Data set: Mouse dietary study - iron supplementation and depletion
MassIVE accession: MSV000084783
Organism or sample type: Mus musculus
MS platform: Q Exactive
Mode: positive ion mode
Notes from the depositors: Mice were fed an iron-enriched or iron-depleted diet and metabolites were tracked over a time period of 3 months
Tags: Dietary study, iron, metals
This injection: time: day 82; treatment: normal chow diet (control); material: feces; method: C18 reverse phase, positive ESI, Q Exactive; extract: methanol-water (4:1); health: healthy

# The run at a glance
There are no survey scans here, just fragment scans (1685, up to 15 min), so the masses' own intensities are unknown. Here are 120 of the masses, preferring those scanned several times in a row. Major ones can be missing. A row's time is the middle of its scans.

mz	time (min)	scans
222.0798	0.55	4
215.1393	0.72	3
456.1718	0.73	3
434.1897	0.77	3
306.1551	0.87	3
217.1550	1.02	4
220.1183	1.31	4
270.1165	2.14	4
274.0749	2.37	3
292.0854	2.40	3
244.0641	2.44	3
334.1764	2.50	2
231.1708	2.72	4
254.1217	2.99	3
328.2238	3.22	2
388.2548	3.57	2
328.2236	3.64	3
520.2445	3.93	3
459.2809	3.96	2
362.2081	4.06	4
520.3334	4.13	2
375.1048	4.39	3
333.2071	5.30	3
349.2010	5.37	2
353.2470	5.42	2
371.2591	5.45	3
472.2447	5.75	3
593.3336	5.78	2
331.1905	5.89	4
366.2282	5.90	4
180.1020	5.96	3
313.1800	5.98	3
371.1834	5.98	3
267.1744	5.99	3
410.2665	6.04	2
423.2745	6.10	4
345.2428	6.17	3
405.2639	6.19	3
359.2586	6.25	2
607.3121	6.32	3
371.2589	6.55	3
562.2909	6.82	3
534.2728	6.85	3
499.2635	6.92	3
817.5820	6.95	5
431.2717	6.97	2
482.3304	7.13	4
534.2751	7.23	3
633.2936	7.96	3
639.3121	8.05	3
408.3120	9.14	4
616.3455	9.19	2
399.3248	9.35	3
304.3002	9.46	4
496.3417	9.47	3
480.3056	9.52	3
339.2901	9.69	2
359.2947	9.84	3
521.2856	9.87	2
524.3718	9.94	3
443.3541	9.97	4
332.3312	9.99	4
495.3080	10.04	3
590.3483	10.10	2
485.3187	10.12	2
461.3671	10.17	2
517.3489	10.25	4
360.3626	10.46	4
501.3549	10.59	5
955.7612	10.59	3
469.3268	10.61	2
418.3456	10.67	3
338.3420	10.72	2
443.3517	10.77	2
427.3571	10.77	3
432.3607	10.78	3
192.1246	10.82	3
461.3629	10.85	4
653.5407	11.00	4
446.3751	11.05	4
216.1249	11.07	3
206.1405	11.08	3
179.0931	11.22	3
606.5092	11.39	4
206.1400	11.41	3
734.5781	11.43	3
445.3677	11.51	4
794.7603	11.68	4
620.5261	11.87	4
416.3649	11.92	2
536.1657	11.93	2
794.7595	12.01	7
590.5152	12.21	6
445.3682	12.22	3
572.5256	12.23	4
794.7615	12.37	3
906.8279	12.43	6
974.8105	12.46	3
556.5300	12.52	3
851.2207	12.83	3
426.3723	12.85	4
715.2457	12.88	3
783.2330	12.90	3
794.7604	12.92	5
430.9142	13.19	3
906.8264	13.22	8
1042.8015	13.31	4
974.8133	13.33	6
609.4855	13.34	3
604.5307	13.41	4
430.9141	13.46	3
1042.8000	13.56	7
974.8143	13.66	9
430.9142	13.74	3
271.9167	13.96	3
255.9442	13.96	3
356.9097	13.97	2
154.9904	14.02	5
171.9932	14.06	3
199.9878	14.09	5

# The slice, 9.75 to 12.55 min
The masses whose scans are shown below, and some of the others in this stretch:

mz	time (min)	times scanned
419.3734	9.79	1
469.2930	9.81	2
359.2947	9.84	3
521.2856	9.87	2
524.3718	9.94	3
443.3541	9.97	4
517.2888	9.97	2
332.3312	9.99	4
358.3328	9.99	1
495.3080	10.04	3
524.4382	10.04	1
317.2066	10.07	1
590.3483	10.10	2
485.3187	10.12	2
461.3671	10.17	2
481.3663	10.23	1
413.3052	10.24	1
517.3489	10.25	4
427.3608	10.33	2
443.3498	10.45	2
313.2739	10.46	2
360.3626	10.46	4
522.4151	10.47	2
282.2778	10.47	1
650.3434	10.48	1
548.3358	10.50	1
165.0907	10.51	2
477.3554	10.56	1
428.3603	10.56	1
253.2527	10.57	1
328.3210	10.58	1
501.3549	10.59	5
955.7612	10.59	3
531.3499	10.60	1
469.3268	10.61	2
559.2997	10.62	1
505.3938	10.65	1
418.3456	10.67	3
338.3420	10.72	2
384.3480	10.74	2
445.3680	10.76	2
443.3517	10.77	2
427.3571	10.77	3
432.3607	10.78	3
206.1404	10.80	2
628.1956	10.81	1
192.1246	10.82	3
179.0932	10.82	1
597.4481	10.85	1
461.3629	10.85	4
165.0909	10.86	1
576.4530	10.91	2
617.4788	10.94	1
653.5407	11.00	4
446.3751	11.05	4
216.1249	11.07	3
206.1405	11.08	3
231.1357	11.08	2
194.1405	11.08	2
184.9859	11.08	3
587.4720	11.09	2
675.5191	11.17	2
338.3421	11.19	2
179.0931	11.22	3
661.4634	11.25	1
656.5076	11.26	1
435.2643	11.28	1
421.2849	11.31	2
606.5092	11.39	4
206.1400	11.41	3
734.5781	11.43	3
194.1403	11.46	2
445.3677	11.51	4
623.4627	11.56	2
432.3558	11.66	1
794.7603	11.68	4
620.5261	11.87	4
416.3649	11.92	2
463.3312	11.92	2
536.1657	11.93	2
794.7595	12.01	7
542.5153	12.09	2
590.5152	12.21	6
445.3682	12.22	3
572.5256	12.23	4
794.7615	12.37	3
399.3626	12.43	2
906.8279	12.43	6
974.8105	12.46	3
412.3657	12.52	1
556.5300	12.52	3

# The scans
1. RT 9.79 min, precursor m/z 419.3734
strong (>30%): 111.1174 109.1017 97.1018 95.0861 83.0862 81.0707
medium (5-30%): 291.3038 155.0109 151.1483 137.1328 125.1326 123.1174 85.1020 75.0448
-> Tentative composition C24H51O5+. (p = 0.64).
Peaks: m/z 75.0448 C3H7O2+; m/z 81.0707 C6H9+; m/z 83.0862 C6H11+; m/z 85.1020 C6H13+; m/z 95.0861 C7H11+; m/z 97.1018 C7H13+; m/z 109.1017 C8H13+; m/z 111.1174 C8H15+; m/z 123.1174 C9H15+; m/z 125.1326 C9H17+; m/z 137.1328 C10H17+; m/z 151.1483 C11H19+

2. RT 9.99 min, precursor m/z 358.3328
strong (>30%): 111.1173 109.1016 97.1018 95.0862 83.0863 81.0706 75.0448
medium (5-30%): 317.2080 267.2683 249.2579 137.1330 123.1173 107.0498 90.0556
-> C21H44NO3+; most likely C21H40O3 as [M+NH4]+. No structure assigned. (p = 0.90).
Peaks: m/z 75.0448 C3H7O2+; m/z 81.0706 C6H9+; m/z 83.0863 C6H11+; m/z 95.0862 C7H11+; m/z 97.1018 C7H13+; m/z 107.0498 C7H7O+; m/z 109.1016 C8H13+; m/z 111.1173 C8H15+; m/z 123.1173 C9H15+; m/z 137.1330 C10H17+; m/z 249.2579 C18H33+; m/z 267.2683 C18H35O+ (loss of C3H9NO2)
Candidates for C21H40O3 [M+NH4]+, with the chance of each: (2-heptadec-8-enyl-1,3-dioxolan-4-yl)methanol, CCCCCCCCC=CCCCCCCCC1OCC(CO)O1: 9%; other: 91%

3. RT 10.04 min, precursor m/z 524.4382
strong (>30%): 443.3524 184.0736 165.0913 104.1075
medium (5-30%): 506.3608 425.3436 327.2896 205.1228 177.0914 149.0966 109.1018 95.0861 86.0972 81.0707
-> By mass alone: 149.0966 C10H13O+, 109.1018 C8H13+, 104.1075 C5H14NO+, 95.0861 C7H11+, 86.0972 C5H12N+, 81.0707 C6H9+. No confident formula. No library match.

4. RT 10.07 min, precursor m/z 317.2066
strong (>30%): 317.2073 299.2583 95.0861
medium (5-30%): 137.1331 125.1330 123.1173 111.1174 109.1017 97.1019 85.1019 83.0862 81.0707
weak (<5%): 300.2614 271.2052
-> By mass alone: 137.1331 C10H17+, 125.1330 C9H17+, 123.1173 C9H15+, 111.1174 C8H15+, 109.1017 C8H13+, 97.1019 C7H13+, 95.0861 C7H11+, 85.1019 C6H13+, 83.0862 C6H11+, 81.0707 C6H9+. No confident formula. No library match.

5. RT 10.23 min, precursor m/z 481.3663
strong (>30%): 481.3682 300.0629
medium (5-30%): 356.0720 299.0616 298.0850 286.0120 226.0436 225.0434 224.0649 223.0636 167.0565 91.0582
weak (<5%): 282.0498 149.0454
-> Likely siloxane background ion. (p = 0.95)

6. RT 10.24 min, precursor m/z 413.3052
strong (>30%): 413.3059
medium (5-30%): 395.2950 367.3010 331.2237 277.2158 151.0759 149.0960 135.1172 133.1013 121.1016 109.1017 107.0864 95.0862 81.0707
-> C27H41O3+; most likely C27H40O3 as [M+H]+. No structure assigned. (p = 0.87). Class: Steroids and steroid derivatives.
Peaks: m/z 81.0707 C6H9+; m/z 95.0862 C7H11+; m/z 107.0864 C8H11+; m/z 109.1017 C8H13+; m/z 121.1016 C9H13+; m/z 133.1013 C10H13+; m/z 135.1172 C10H15+; m/z 149.0960 C10H13O+; m/z 151.0759 C9H11O2+; m/z 367.3010 C26H39O+ (loss of CH2O2); m/z 395.2950 C27H39O2+ (loss of H2O); m/z 413.3059 C27H41O3+ (precursor)
Candidates for C27H40O3 [M+H]+, with the chance of each: CC(CCCC(C)C1CCC2C3C=CC4=CC(=O)CCC4(C)C3CCC12C)C(=O)O (in silico): 15%; COC(=O)CCCCC(C)C1CCC2C3C=CC4=CC(=O)CCC4(C)C3CCC12C: 4%; other: 81%

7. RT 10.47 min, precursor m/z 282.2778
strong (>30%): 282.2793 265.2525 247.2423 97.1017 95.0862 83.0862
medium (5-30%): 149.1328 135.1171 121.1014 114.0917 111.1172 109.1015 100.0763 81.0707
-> Tentatively the lipid FA 18:1 amide (C18H35NO, [M+H]+). (p = 0.52).
Peaks: m/z 81.0707 C6H9+; m/z 83.0862 C6H11+ (loss of C12H25NO); m/z 95.0862 C7H11+ (loss of C11H25NO); m/z 97.1017 C7H13+ (loss of C11H23NO); m/z 100.0763 C5H10NO+ (loss of C13H26); m/z 109.1015 C8H13+ (loss of C10H23NO); m/z 111.1172 C8H15+ (loss of C10H21NO); m/z 114.0917 C6H12NO+ (loss of C12H24); m/z 121.1014 C9H13+; m/z 135.1171 C10H15+; m/z 149.1328 C11H17+; m/z 247.2423 C18H31+ (loss of H2O + NH3); m/z 265.2525 C18H33O+ (loss of NH3); m/z 282.2793 C18H36NO+ (precursor)

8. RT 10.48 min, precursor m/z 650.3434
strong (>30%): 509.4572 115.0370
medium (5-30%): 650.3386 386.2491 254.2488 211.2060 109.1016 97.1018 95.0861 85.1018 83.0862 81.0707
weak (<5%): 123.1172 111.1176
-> By mass alone: 109.1016 C8H13+, 97.1018 C7H13+, 95.0861 C7H11+, 85.1018 C6H13+, 83.0862 C6H11+, 81.0707 C6H9+. No confident formula. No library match.

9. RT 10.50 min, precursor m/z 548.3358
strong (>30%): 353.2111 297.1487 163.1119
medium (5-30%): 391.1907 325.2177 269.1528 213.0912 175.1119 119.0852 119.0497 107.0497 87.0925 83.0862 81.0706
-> By mass alone: 107.0497 C7H7O+, 87.0925 C4H11N2+, 83.0862 C6H11+, 81.0706 C6H9+. No confident formula. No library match.

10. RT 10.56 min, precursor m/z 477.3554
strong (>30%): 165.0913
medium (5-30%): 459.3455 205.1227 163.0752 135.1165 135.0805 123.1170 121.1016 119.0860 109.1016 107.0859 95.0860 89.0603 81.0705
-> C29H49O5+; most likely C29H48O5 as [M+H]+. No structure assigned. (p = 0.90). Class: Prenol lipids.
Peaks: m/z 81.0705 C6H9+; m/z 95.0860 C7H11+; m/z 107.0859 C8H11+; m/z 109.1016 C8H13+; m/z 119.0860 C9H11+; m/z 121.1016 C9H13+; m/z 123.1170 C9H15+; m/z 135.0805 C9H11O+; m/z 135.1165 C10H15+; m/z 163.0752 C10H11O2+; m/z 165.0913 C10H13O2+; m/z 205.1227 C13H17O2+

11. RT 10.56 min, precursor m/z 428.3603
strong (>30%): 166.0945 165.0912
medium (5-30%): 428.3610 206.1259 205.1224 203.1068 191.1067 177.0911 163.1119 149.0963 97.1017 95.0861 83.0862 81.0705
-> Tentative composition C29H47O2+. The selected precursor is its M+1 isotope peak. (p = 0.65)

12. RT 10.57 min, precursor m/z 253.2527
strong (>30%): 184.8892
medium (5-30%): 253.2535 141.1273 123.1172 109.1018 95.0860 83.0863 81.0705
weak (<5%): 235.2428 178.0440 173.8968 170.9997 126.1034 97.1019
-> Ion formula C17H33O+; adduct and structure open. Much of the strong signal is not assigned to this ion.

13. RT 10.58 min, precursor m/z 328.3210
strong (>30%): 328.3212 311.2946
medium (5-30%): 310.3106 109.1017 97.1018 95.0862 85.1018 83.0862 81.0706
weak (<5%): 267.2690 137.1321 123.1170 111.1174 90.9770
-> [M+H]+ of C20H41NO2; probably NAE 18:0, CCCCCCCCCCCCCCCCCC(=O)NCCO or a near isomer. (p = 0.82). Class: Organonitrogen compounds.
Peaks: m/z 81.0706 C6H9+; m/z 83.0862 C6H11+; m/z 85.1018 C6H13+; m/z 95.0862 C7H11+; m/z 97.1018 C7H13+; m/z 109.1017 C8H13+; m/z 123.1170 C9H15+; m/z 310.3106 C20H40NO+ (loss of H2O); m/z 311.2946 C20H39O2+ (loss of NH3); m/z 328.3212 C20H42NO2+ (precursor)

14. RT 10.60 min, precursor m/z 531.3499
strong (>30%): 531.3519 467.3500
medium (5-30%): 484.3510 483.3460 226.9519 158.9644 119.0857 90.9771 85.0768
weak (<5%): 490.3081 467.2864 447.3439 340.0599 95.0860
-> Mass differences fit CH4S to 483.3460. By mass alone: 119.0857 C9H11+, 95.0860 C7H11+, 85.0768 C4H9N2+. No confident formula. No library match.

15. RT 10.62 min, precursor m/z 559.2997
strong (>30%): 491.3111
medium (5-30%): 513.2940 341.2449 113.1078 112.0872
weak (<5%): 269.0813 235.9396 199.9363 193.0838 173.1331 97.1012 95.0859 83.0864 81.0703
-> Mass differences fit CH2O2 to 513.2940. By mass alone: 113.1078 C6H13N2+, 112.0872 C5H10N3+. No confident formula. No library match.

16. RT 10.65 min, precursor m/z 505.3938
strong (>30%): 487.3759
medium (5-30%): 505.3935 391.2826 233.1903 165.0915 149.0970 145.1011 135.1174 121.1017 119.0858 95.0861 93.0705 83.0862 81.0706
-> By mass alone: 149.0970 C10H13O+, 145.1011 C11H13+, 135.1174 C10H15+, 121.1017 C9H13+, 119.0858 C9H11+, 95.0861 C7H11+, 93.0705 C7H9+, 83.0862 C6H11+, 81.0706 C6H9+. No confident formula. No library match.

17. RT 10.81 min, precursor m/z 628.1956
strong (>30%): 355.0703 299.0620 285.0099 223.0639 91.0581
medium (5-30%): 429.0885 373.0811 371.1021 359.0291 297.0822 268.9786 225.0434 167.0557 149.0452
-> Likely siloxane background ion. (p = 0.95)

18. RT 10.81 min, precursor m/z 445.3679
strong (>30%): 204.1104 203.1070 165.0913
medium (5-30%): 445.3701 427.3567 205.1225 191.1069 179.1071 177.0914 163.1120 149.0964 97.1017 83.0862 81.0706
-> C29H49O3+; most likely C29H48O3 as [M+H]+. No structure assigned. (p = 0.71). Class: Prenol lipids.
Peaks: m/z 81.0706 C6H9+; m/z 83.0862 C6H11+; m/z 97.1017 C7H13+; m/z 149.0964 C10H13O+; m/z 163.1120 C11H15O+; m/z 165.0913 C10H13O2+; m/z 177.0914 C11H13O2+; m/z 179.1071 C11H15O2+; m/z 191.1069 C12H15O2+; m/z 203.1070 C13H15O2+; m/z 205.1225 C13H17O2+; m/z 427.3567 C29H47O2+ (loss of H2O); m/z 445.3701 C29H49O3+ (precursor)
Candidates for C29H48O3 [M+H]+, with the chance of each: Cc1c(C)c2c(c(C)c1O)CC(=O)C(C)(CCCC(C)CCCC(C)CCCC(C)C)O2: 9%; Cc1c(C)c2c(c(C)c1O)CCC(C)(CCCC(C)CCCC(C)CCCC1(C)CO1)O2 (in silico): 7%; Cc1c(C)c2c(c(C)c1O)CCC(C)(CCCC(C)CCCC(C)CCC1OC1(C)C)O2 (in silico): 3%; other: 81%

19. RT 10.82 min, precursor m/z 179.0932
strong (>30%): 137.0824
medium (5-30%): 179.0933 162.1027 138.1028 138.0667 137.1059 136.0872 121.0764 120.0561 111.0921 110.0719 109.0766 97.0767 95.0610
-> C8H11N4O+; most likely C8H10N4O as [M+H]+. No structure assigned. (p = 0.86).
Peaks: m/z 95.0610 C5H7N2+ (loss of C3H4N2O); m/z 97.0767 C5H9N2+ (loss of C3H2N2O); m/z 109.0766 C6H9N2+ (loss of C2H2N2O); m/z 110.0719 C5H8N3+ (loss of C3H3NO); m/z 111.0921 C6H11N2+ (loss of C2N2O); m/z 120.0561 C6H6N3+ (loss of C2H5NO); m/z 121.0764 C7H9N2+ (loss of CH2N2O); m/z 136.0872 C7H10N3+ (loss of HNCO); m/z 137.0824 C6H9N4+ (loss of C2H2O); m/z 138.0667 C6H8N3O+ (loss of C2H3N); m/z 179.0933 C8H11N4O+ (precursor)

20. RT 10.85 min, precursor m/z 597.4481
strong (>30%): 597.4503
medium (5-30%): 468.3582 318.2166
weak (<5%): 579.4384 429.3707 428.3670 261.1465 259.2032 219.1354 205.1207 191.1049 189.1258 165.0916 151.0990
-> Mass differences fit H2O to 579.4384. No confident formula. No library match.

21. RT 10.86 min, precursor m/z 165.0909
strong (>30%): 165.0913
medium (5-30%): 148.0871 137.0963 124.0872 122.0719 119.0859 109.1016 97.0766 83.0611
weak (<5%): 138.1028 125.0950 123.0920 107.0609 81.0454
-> Tentative composition C10H13O2+. A better scan would help confirm this.

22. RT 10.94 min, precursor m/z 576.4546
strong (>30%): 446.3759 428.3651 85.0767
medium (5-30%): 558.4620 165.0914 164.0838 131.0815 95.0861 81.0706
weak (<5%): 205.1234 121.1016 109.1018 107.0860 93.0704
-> By mass alone: 131.0815 C5H11N2O2+, 95.0861 C7H11+, 85.0767 C4H9N2+, 81.0706 C6H9+. No confident formula. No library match.

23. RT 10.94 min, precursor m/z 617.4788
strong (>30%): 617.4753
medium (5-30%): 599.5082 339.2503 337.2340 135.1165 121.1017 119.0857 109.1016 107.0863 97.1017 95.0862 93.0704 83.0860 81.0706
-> Tentative composition C36H66NaO6+. A better scan would help confirm this. (p = 0.53).
Peaks: m/z 81.0706 C6H9+; m/z 83.0860 C6H11+; m/z 93.0704 C7H9+; m/z 95.0862 C7H11+; m/z 97.1017 C7H13+; m/z 107.0863 C8H11+; m/z 109.1016 C8H13+; m/z 119.0857 C9H11+; m/z 121.1017 C9H13+; m/z 135.1165 C10H15+; m/z 339.2503 C18H36NaO4+; m/z 617.4753 C36H66NaO6+ (precursor)

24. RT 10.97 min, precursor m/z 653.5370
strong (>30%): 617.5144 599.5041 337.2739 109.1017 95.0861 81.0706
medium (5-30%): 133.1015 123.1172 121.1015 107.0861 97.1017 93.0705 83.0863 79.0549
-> Tentative composition C39H73O7+.
Peaks: m/z 79.0549 C6H7+; m/z 81.0706 C6H9+; m/z 83.0863 C6H11+; m/z 93.0705 C7H9+; m/z 95.0861 C7H11+; m/z 97.1017 C7H13+; m/z 107.0861 C8H11+; m/z 109.1017 C8H13+; m/z 121.1015 C9H13+; m/z 123.1172 C9H15+; m/z 133.1015 C10H13+; m/z 337.2739 C21H37O3+; m/z 599.5041 C39H67O4+ (loss of 3 H2O); m/z 617.5144 C39H69O5+ (loss of 2 H2O)

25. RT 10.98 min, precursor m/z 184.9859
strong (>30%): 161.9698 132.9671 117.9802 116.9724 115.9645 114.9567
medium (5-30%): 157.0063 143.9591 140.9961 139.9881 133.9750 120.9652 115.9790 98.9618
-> Likely inorganic or metal-containing ion. (p = 0.80)

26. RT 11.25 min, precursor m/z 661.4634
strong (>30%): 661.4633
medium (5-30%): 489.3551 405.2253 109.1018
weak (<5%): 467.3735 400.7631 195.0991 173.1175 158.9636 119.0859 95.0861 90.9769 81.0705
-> Tentative composition C37H66NaO8+.
Peaks: m/z 81.0705 C6H9+; m/z 95.0861 C7H11+; m/z 109.1018 C8H13+; m/z 119.0859 C9H11+; m/z 173.1175 C9H17O3+; m/z 195.0991 C9H16NaO3+; m/z 405.2253 C21H34NaO6+; m/z 489.3551 C28H50NaO5+ (loss of C9H16O3); m/z 661.4633 C37H66NaO8+ (precursor)

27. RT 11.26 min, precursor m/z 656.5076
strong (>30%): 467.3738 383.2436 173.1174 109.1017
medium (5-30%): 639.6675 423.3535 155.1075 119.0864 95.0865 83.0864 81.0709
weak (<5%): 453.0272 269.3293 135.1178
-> Tentative composition C37H70NO8+.
Peaks: m/z 81.0709 C6H9+; m/z 83.0864 C6H11+; m/z 95.0865 C7H11+; m/z 109.1017 C8H13+; m/z 119.0864 C9H11+; m/z 135.1178 C10H15+; m/z 155.1075 C9H15O2+; m/z 173.1174 C9H17O3+; m/z 383.2436 C21H35O6+; m/z 467.3738 C28H51O5+ (loss of C9H19NO3)

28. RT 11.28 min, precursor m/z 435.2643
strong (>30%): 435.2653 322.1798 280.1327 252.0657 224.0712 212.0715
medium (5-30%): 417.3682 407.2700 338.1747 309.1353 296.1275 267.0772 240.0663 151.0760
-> Mass differences fit CO to 407.2700. No confident formula. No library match.

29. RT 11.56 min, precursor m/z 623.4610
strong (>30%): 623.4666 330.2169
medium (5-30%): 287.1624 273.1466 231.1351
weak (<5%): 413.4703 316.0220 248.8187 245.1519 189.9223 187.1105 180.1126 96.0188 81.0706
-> By mass alone: 96.0188 C3H2N3O+, 81.0706 C6H9+. No confident formula. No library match.

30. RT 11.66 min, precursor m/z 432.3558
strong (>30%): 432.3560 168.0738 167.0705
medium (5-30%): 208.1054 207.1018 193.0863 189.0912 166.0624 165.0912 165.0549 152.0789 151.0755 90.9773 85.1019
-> Tentative composition C28H47O3+. The selected precursor is its M+1 isotope peak. (p = 0.79)

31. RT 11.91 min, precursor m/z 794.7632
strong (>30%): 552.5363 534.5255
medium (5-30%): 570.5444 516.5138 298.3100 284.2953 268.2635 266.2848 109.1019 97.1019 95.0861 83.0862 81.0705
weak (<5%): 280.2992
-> C50H100NO5+; most likely C50H99NO5 as [M+H]+. No structure assigned. (p = 0.99). Class: Fatty Acyls.
Peaks: m/z 81.0705 C6H9+; m/z 83.0862 C6H11+; m/z 95.0861 C7H11+; m/z 97.1019 C7H13+; m/z 109.1019 C8H13+; m/z 266.2848 C18H36N+; m/z 268.2635 C17H34NO+; m/z 284.2953 C18H38NO+; m/z 534.5255 C35H68NO2+; m/z 552.5363 C35H70NO3+

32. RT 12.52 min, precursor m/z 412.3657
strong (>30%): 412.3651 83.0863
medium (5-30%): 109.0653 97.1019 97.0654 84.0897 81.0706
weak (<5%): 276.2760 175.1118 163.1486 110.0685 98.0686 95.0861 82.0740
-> C29H47O+; most likely C29H46O as [M+H]+. No structure assigned. (p = 0.75) Class: Steroids and steroid derivatives. The selected precursor is its M+1 isotope peak.

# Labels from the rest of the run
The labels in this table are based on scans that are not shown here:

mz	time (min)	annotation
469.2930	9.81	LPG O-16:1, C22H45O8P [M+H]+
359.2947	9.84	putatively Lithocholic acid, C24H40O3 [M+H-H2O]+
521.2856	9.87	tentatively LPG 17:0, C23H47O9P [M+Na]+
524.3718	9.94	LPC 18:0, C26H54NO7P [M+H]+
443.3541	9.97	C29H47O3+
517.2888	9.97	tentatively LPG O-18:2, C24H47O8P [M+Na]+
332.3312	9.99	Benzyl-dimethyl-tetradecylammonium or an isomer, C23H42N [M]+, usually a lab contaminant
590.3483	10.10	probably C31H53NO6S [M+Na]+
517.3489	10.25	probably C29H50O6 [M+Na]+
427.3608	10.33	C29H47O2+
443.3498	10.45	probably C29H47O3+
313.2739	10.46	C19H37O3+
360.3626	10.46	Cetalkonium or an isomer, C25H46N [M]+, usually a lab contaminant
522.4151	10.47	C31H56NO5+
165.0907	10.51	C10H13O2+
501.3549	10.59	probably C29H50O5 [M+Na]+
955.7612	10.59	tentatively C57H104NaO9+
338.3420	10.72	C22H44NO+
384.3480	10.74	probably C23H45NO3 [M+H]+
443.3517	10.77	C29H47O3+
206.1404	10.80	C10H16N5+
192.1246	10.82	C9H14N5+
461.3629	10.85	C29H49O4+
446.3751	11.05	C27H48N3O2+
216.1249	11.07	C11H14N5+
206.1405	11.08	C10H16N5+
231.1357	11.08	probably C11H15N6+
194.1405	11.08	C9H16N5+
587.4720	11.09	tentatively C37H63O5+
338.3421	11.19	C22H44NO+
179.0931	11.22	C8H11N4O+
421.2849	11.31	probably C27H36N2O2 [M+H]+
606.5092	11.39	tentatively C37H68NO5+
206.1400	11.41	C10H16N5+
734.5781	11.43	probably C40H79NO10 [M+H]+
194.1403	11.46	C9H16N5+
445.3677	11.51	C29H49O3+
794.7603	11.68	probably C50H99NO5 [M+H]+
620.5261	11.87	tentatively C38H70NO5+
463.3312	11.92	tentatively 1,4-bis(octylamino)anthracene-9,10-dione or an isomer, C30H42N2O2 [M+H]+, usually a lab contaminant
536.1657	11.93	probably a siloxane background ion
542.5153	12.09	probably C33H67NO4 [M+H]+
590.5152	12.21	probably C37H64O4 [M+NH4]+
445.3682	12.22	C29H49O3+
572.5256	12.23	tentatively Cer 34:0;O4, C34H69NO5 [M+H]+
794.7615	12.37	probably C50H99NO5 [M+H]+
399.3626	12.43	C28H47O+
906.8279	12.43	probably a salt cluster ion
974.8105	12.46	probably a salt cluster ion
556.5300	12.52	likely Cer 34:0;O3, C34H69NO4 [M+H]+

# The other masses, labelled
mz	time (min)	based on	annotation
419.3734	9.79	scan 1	tentatively C24H51O5+
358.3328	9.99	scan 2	probably C21H40O3 [M+NH4]+
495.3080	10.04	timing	probably [M+H]+ of the molecule that gives 517.2888 (tentatively LPG O-18:2)
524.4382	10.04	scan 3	unknown
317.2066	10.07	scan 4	unknown
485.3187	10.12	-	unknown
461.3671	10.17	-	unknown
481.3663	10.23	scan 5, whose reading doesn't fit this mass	unknown
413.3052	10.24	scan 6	probably C27H40O3 [M+H]+
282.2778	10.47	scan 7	tentatively FA 18:1 amide, C18H35NO [M+H]+, usually a lab contaminant
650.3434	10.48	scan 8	unknown
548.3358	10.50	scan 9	unknown
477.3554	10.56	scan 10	probably C29H48O5 [M+H]+
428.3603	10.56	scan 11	perhaps an isotope peak of C29H47O2+
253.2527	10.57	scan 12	probably C17H33O+ (the spectrum may be mixed)
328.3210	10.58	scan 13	likely NAE 18:0 or an isomer, C20H41NO2 [M+H]+
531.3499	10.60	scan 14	unknown
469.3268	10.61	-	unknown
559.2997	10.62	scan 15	unknown
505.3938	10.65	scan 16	unknown
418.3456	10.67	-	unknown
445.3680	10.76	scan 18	probably C29H48O3 [M+H]+
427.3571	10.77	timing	probably [M+H-H2O]+ of the molecule that gives 445.3680 (C29H48O3)
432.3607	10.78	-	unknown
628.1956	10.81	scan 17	probably a siloxane background ion
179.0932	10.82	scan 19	probably C8H10N4O [M+H]+
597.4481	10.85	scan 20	unknown
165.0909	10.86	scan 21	tentatively C10H13O2+
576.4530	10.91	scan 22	unknown
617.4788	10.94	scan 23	tentatively C36H66NaO6+
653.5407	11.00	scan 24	tentatively C39H73O7+
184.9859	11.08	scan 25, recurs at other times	probably an inorganic or metal-containing ion (perhaps background, or a peak's tail)
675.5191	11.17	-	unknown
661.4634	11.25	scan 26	tentatively C37H66NaO8+
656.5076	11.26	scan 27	tentatively C37H70NO8+
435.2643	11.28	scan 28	unknown
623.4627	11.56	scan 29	unknown
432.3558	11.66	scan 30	perhaps an isotope peak of C28H47O3+
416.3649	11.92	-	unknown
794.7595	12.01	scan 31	probably C50H99NO5 [M+H]+
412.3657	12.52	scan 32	perhaps an isotope peak of C29H47O+

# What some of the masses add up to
- At 9.97 min, 2 masses probably come from one molecule, tentatively LPG O-18:2 (C24H47O8P): 517.2888 [M+Na]+ and 495.3080 [M+H]+.
- At 10.76 min, 2 masses probably come from one molecule, C29H48O3: 445.3680 [M+H]+ and 427.3571 [M+H-H2O]+.